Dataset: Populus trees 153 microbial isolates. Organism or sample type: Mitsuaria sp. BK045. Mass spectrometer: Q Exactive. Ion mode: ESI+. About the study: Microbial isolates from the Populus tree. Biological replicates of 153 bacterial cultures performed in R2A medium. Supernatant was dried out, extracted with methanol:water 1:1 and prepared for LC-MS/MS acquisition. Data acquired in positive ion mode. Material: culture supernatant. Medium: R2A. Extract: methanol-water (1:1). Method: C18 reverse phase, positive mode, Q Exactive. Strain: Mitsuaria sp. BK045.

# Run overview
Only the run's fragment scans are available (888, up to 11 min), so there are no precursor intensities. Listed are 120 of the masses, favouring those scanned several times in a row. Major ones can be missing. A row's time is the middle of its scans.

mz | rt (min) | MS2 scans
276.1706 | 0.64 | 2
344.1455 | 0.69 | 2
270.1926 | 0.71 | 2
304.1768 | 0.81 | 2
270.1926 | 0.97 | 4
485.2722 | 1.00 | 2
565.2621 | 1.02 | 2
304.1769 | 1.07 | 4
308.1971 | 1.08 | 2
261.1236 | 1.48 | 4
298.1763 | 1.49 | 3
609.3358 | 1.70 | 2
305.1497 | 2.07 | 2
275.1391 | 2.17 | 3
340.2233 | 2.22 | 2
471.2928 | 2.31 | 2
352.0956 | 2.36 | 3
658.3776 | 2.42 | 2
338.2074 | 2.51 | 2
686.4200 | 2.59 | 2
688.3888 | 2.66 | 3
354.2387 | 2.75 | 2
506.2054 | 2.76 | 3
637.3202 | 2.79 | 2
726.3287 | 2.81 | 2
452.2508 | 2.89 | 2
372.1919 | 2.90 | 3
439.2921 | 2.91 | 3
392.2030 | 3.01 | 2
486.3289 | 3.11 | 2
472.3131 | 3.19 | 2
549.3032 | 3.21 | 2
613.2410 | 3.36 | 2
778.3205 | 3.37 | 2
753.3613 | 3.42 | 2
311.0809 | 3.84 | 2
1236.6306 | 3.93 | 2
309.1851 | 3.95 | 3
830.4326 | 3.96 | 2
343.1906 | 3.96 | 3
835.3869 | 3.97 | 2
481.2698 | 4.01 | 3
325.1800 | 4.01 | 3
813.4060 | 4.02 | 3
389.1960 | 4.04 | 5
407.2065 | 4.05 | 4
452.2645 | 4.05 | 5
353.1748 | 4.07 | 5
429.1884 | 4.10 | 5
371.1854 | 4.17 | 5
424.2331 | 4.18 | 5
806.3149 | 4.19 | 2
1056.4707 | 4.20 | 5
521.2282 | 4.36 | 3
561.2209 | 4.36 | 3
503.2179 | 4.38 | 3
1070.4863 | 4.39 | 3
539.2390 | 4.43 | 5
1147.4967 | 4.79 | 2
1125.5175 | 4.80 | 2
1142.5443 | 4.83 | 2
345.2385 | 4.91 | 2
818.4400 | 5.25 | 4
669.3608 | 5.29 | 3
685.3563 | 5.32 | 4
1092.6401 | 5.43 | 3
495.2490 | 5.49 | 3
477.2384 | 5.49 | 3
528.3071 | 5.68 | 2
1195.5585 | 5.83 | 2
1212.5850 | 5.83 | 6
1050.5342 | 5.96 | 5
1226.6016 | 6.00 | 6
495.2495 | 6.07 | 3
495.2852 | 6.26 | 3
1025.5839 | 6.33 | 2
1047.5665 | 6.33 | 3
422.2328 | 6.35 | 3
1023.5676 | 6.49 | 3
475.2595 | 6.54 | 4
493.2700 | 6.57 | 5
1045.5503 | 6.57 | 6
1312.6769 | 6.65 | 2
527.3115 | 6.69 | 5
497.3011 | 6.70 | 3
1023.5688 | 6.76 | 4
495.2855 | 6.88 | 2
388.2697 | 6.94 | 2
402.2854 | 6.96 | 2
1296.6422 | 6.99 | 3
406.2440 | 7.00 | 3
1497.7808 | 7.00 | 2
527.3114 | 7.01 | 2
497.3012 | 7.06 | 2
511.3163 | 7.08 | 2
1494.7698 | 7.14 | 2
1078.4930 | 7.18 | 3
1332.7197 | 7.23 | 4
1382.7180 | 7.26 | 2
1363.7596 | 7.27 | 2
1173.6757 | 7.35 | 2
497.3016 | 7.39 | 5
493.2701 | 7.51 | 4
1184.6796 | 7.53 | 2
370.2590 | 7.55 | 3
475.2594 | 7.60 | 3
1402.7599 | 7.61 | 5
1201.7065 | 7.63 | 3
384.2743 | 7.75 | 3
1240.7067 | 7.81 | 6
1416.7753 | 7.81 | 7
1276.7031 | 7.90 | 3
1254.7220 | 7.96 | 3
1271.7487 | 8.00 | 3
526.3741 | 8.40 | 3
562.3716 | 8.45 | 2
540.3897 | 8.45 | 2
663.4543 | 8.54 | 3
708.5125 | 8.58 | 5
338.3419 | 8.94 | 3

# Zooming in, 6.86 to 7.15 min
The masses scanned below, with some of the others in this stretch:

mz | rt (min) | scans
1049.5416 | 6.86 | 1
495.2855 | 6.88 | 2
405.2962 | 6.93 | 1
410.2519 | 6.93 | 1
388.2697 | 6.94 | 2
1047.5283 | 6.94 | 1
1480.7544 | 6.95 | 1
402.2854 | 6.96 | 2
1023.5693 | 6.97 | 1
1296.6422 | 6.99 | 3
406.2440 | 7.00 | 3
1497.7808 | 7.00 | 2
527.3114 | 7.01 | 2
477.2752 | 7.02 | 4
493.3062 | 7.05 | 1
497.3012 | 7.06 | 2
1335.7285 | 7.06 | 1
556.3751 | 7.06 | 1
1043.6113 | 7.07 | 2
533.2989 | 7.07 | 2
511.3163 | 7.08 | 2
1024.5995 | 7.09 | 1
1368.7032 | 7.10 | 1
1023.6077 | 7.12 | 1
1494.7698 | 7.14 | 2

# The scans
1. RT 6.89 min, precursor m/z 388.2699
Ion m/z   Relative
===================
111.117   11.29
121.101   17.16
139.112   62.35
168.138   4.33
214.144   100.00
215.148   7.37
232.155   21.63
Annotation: Likely formula C20H37NO6 ([M+H]+, ion C20H38NO6+). Class: Carboxylic acids and derivatives.
Peak formulas, by exact mass:
  111.117 C8H15+
  121.101 C9H13+
  139.112 C9H15O+
  168.138 C10H18NO+
  214.144 C11H20NO3+
  232.155 C11H22NO4+

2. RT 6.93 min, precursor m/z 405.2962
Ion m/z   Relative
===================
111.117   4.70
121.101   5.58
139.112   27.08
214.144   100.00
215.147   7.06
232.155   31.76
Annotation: Appears at about the same time as scan 1, and the two masses fit one molecule, C20H37NO6, as [M+H]+ there and [M+NH4]+ here. That would make the ion C20H41N2O6+.
Peak formulas, by exact mass:
  111.117 C8H15+
  121.101 C9H13+
  139.112 C9H15O+
  214.144 C11H20NO3+
  232.155 C11H22NO4+

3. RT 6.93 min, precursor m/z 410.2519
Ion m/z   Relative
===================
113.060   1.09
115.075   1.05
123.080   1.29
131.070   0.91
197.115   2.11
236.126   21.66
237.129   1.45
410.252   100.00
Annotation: Elutes with scan 1, and the two masses fit one molecule, C20H37NO6, as [M+H]+ there and [M+Na]+ here. That would make the ion C20H37NNaO6+.
Peak formulas, by exact mass:
  113.060 C6H9O2+
  115.075 C6H11O2+
  123.080 C8H11O+
  131.070 C6H11O3+
  197.115 C9H18NaO3+
  236.126 C11H19NNaO3+
  410.252 C20H37NNaO6+ precursor

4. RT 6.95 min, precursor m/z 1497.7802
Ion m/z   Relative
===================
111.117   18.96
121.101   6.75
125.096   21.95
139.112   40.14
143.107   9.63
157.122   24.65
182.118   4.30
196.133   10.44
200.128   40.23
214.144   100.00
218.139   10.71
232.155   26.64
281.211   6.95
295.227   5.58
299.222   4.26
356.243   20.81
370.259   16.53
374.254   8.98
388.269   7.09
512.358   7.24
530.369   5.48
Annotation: By mass alone: 157.122 C9H17O2+, 143.107 C8H15O2+, 139.112 C9H15O+, 125.096 C8H13O+, 121.101 C9H13+, 111.117 C8H15+.

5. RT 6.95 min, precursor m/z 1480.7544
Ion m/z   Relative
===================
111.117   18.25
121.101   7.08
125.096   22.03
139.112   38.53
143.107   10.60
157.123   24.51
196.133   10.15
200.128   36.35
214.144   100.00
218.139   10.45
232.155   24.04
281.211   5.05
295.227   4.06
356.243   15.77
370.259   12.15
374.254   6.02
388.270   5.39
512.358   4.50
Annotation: By mass alone: 157.123 C9H17O2+, 143.107 C8H15O2+, 139.112 C9H15O+, 125.096 C8H13O+, 121.101 C9H13+, 111.117 C8H15+.

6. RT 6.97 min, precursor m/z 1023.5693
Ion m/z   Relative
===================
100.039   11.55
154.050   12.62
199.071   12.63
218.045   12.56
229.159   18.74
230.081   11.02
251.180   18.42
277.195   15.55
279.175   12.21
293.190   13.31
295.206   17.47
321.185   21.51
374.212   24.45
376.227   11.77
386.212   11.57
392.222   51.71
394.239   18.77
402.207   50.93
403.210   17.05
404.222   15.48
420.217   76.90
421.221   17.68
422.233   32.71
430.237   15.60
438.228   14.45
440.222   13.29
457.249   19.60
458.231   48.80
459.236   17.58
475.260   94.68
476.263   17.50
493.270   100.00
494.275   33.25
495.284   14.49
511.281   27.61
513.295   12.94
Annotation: By mass alone: 154.050 C7H8NO3+, 100.039 C4H6NO2+.

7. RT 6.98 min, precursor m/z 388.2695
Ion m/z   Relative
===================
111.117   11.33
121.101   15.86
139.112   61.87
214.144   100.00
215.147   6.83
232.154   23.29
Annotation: Likely formula C20H37NO6 ([M+H]+, ion C20H38NO6+). Class: Carboxylic acids and derivatives.
Peak formulas, by exact mass:
  111.117 C8H15+
  121.101 C9H13+
  139.112 C9H15O+
  214.144 C11H20NO3+
  232.154 C11H22NO4+

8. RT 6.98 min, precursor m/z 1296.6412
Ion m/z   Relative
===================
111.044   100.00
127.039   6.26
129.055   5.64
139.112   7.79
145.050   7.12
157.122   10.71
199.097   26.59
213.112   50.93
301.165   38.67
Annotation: By mass alone: 157.122 C9H17O2+, 145.050 C6H9O4+, 139.112 C9H15O+, 129.055 C6H9O3+, 127.039 C6H7O3+, 111.044 C6H7O2+.

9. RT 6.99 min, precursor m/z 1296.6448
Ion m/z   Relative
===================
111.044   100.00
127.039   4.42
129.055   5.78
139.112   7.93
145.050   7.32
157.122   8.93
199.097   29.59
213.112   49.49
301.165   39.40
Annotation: By mass alone: 157.122 C9H17O2+, 145.050 C6H9O4+, 139.112 C9H15O+, 129.055 C6H9O3+, 111.044 C6H7O2+.

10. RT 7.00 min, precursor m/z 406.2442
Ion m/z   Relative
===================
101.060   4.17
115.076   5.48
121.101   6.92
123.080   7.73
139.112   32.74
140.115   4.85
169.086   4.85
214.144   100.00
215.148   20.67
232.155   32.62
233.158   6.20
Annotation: Ion formula probably C19H36NO8+. This scan alone may not settle the call.
Peak formulas, by exact mass:
  101.060 C5H9O2+
  115.076 C6H11O2+
  121.101 C9H13+
  123.080 C8H11O+
  139.112 C9H15O+
  169.086 C9H13O3+
  214.144 C11H20NO3+
  232.155 C11H22NO4+

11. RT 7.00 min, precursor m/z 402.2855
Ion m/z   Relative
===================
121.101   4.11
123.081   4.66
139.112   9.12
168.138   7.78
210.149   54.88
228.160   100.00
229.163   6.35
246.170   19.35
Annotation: Likely formula C21H39NO6 ([M+H]+, ion C21H40NO6+).
Peak formulas, by exact mass:
  121.101 C9H13+
  123.081 C8H11O+
  139.112 C9H15O+
  168.138 C10H18NO+
  210.149 C12H20NO2+
  228.160 C12H22NO3+
  246.170 C12H24NO4+

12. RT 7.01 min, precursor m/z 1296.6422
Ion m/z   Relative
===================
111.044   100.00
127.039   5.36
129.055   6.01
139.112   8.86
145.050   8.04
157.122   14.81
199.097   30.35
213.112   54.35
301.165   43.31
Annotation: By mass alone: 157.122 C9H17O2+, 145.050 C6H9O4+, 139.112 C9H15O+, 129.055 C6H9O3+, 127.039 C6H7O3+, 111.044 C6H7O2+.

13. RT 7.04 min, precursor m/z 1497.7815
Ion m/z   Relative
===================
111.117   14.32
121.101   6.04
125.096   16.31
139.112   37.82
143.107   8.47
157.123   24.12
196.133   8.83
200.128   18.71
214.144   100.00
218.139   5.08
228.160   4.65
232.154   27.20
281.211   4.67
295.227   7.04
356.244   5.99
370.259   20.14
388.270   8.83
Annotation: By mass alone: 157.123 C9H17O2+, 143.107 C8H15O2+, 139.112 C9H15O+, 125.096 C8H13O+, 121.101 C9H13+, 111.117 C8H15+.

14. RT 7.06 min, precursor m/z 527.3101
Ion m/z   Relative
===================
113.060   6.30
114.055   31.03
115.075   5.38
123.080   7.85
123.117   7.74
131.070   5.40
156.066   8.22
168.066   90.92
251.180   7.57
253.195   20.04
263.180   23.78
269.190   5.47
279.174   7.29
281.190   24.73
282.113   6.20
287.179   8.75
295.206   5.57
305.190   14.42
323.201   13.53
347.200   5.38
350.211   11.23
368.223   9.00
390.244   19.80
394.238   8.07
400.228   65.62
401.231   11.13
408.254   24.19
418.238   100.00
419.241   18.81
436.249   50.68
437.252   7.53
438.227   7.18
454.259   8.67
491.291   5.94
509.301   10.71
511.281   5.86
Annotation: Ion formula probably C30H43N2O6+.
Peak formulas, by exact mass:
  113.060 C6H9O2+
  114.055 C5H8NO2+
  115.075 C6H11O2+
  123.080 C8H11O+
  123.117 C9H15+
  131.070 C6H11O3+
  156.066 C7H10NO3+
  168.066 C8H10NO3+
  251.180 C19H23+
  253.195 C19H25+
  263.180 C20H23+
  269.190 C19H25O+
  279.174 C20H23O+
  281.190 C20H25O+
  282.113 C17H16NO3+
  287.179 C22H23+
  295.206 C21H27O+
  305.190 C22H25O+
  323.201 C22H27O2+
  347.200 C24H27O2+
  350.211 C23H28NO2+
  368.223 C23H30NO3+
  390.244 C26H32NO2+
  394.238 C25H32NO3+
  400.228 C27H30NO2+
  408.254 C26H34NO3+
  418.238 C27H32NO3+
  436.249 C27H34NO4+
  438.227 C26H32NO5+
  454.259 C27H36NO5+
  491.291 C30H39N2O4+
  509.301 C30H41N2O5+
  511.281 C29H39N2O6+

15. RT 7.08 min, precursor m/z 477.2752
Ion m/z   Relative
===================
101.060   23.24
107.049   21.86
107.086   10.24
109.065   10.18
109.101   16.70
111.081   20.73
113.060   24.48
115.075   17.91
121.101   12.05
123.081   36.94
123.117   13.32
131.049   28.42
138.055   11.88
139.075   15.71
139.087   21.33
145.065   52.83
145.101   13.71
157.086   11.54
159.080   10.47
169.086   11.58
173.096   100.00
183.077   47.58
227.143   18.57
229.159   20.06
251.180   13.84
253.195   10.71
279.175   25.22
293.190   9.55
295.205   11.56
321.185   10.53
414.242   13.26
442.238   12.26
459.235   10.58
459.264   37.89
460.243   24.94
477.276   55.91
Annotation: Likely formula C29H36N2O4 ([M+H]+, ion C29H37N2O4+).
Peak formulas, by exact mass:
  101.060 C5H9O2+
  107.049 C7H7O+
  107.086 C8H11+
  109.065 C7H9O+
  109.101 C8H13+
  111.081 C7H11O+
  113.060 C6H9O2+
  115.075 C6H11O2+
  121.101 C9H13+
  123.081 C8H11O+
  123.117 C9H15+
  131.049 C9H7O+
  138.055 C7H8NO2+
  139.075 C8H11O2+
  139.087 C7H11N2O+
  145.065 C10H9O+
  145.101 C11H13+
  157.086 C8H13O3+
  159.080 C11H11O+
  169.086 C9H13O3+
  173.096 C12H13O+
  183.077 C8H11N2O3+
  227.143 C16H19O+
  229.159 C16H21O+
  251.180 C19H23+
  253.195 C19H25+
  279.175 C20H23O+
  293.190 C21H25O+
  295.205 C21H27O+
  321.185 C22H25O2+
  414.242 C28H32NO2+
  442.238 C29H32NO3+
  459.264 C29H35N2O3+
  477.276 C29H37N2O4+ precursor

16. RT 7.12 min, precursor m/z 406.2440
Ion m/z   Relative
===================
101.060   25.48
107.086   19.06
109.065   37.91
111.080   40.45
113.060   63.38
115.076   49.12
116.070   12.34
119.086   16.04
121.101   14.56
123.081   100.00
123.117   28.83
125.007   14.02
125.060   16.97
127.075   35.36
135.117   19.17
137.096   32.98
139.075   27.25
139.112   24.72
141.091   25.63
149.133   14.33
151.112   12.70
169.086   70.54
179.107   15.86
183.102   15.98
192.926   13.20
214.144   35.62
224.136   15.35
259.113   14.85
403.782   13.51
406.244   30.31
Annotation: Ion formula C19H36NO8+; adduct and structure open.
Peak formulas, by exact mass:
  101.060 C5H9O2+
  107.086 C8H11+
  109.065 C7H9O+
  111.080 C7H11O+
  113.060 C6H9O2+
  115.076 C6H11O2+
  119.086 C9H11+
  121.101 C9H13+
  123.081 C8H11O+
  123.117 C9H15+
  125.060 C7H9O2+
  127.075 C7H11O2+
  135.117 C10H15+
  137.096 C9H13O+
  139.075 C8H11O2+
  139.112 C9H15O+
  141.091 C8H13O2+
  149.133 C11H17+
  151.112 C10H15O+
  169.086 C9H13O3+
  179.107 C11H15O2+
  183.102 C10H15O3+
  214.144 C11H20NO3+
  406.244 C19H36NO8+ precursor

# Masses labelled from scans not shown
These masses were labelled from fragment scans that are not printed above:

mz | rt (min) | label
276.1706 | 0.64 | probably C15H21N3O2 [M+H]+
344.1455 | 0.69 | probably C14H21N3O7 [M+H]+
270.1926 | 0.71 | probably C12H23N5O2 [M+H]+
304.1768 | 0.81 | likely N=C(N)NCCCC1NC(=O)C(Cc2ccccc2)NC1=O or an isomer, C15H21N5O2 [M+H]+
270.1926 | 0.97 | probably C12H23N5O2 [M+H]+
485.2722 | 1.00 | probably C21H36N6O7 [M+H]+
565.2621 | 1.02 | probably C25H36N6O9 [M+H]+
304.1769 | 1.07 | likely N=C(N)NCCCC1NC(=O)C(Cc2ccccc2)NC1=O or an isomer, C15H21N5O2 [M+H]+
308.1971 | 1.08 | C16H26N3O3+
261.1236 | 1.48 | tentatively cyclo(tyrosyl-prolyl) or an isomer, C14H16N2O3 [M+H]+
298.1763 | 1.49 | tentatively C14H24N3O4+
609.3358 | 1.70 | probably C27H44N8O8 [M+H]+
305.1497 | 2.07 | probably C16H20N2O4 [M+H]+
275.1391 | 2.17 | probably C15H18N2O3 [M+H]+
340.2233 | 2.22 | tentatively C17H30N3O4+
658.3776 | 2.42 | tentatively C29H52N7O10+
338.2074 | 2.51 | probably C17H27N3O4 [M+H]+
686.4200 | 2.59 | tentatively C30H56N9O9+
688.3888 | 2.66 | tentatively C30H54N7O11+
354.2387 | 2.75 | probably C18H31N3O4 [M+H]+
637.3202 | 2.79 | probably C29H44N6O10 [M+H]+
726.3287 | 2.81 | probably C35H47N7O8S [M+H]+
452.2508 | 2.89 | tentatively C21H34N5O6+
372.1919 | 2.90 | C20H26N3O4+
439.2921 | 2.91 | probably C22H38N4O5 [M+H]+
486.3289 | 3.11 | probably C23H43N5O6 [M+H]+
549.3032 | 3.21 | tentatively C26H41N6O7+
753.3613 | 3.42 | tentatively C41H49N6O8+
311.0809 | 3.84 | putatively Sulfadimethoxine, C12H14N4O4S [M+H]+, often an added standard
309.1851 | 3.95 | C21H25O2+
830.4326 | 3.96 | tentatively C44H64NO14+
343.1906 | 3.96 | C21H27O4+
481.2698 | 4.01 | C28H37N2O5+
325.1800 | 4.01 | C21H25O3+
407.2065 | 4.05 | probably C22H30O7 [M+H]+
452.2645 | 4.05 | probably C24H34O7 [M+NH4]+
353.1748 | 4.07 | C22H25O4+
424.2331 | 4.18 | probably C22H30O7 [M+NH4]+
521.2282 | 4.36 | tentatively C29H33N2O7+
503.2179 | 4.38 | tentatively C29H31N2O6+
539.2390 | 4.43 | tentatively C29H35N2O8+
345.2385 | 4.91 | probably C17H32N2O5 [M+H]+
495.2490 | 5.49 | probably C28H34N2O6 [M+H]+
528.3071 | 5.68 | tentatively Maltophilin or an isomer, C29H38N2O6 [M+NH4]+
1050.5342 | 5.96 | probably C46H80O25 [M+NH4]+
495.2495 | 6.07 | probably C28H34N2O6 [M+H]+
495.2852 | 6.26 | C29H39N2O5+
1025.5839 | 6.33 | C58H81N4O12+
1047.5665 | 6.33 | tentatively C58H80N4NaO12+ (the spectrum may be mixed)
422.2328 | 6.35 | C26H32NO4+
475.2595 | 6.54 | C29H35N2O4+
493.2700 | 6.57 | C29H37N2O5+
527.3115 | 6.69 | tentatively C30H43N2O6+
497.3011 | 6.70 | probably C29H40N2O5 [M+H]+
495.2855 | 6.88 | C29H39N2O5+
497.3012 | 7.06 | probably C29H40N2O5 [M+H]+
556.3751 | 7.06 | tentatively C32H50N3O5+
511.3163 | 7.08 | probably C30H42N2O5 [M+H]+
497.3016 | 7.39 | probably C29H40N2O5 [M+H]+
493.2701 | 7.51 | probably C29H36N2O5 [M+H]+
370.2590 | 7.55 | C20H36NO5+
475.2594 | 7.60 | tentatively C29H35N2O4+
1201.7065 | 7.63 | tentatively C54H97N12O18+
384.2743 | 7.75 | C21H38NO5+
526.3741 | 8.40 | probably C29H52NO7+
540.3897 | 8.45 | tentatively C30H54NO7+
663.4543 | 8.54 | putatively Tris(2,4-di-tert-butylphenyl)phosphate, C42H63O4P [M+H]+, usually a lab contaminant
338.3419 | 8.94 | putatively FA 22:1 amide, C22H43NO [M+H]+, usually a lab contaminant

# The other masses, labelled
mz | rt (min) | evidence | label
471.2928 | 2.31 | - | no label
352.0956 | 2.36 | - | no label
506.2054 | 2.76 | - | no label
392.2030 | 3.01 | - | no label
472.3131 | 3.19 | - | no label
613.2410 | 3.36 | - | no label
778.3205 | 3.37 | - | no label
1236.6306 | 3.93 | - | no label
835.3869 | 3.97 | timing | probably [2M+Na]+ of the molecule that gives 407.2065 (C22H30O7)
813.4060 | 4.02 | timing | probably [2M+H]+ of the molecule that gives 407.2065 (C22H30O7)
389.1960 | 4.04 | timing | probably [M+H-H2O]+ of the molecule that gives 407.2065 (C22H30O7)
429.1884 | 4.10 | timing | probably [M+Na]+ of the molecule that gives 407.2065 (C22H30O7)
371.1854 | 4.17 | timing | probably [M+H-2H2O]+ of the molecule that gives 424.2331 (C22H30O7)
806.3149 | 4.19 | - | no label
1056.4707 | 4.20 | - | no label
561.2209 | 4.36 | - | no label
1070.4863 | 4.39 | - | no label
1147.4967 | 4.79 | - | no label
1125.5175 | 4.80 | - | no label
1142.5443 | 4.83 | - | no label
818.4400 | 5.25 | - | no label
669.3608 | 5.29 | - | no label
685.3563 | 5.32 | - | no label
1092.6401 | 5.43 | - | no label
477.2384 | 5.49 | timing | probably [M+H-H2O]+ of the molecule that gives 495.2490 (C28H34N2O6)
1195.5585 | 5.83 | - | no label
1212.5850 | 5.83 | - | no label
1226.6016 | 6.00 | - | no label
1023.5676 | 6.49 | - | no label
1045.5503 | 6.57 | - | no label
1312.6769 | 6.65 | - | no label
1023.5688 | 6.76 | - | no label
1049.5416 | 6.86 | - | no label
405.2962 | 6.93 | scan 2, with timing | probably [M+NH4]+ of the molecule that gives 388.2697 (C20H37NO6)
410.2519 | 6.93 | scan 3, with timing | probably [M+Na]+ of the molecule that gives 388.2697 (C20H37NO6)
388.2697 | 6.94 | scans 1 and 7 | probably C20H37NO6 [M+H]+
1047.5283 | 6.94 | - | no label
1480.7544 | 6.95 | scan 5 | no label
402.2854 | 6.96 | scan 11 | probably C21H39NO6 [M+H]+
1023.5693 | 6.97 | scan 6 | no label
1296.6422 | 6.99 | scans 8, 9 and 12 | no label
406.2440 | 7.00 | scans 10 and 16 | tentatively C19H36NO8+
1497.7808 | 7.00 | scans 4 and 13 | no label
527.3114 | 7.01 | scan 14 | tentatively C30H43N2O6+
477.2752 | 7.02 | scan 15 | probably C29H36N2O4 [M+H]+
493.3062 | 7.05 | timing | probably [M+H-H2O]+ of the molecule that gives 511.3163 (C30H42N2O5)
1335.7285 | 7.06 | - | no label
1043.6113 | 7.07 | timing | probably [2M+Na]+ of the molecule that gives 511.3163 (C30H42N2O5)
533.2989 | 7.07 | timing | probably [M+Na]+ of the molecule that gives 511.3163 (C30H42N2O5)
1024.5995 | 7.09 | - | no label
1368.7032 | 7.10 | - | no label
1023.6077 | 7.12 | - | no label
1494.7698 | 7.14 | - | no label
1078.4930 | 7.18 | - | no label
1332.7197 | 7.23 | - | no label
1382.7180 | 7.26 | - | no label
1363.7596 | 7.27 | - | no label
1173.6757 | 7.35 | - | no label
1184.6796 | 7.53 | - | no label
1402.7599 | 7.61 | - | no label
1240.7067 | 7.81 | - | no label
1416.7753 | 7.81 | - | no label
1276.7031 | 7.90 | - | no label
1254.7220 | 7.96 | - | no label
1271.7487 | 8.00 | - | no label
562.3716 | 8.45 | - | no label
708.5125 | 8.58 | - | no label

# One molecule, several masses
- At 4.05 min, 5 masses probably come from one molecule, C22H30O7: 407.2065 [M+H]+, 429.1884 [M+Na]+, 389.1960 [M+H-H2O]+, 813.4060 [2M+H]+ and 835.3869 [2M+Na]+.
- At 4.18 min, 2 masses probably come from one molecule, C22H30O7: 424.2331 [M+NH4]+ and 371.1854 [M+H-2H2O]+.
- At 5.49 min, 2 masses probably come from one molecule, C28H34N2O6: 495.2490 [M+H]+ and 477.2384 [M+H-H2O]+.
- At 6.94 min, 3 masses probably come from one molecule, C20H37NO6: 388.2697 [M+H]+, 410.2519 [M+Na]+ and 405.2962 [M+NH4]+.
- At 7.08 min, 4 masses probably come from one molecule, C30H42N2O5: 511.3163 [M+H]+, 533.2989 [M+Na]+, 493.3062 [M+H-H2O]+ and 1043.6113 [2M+Na]+.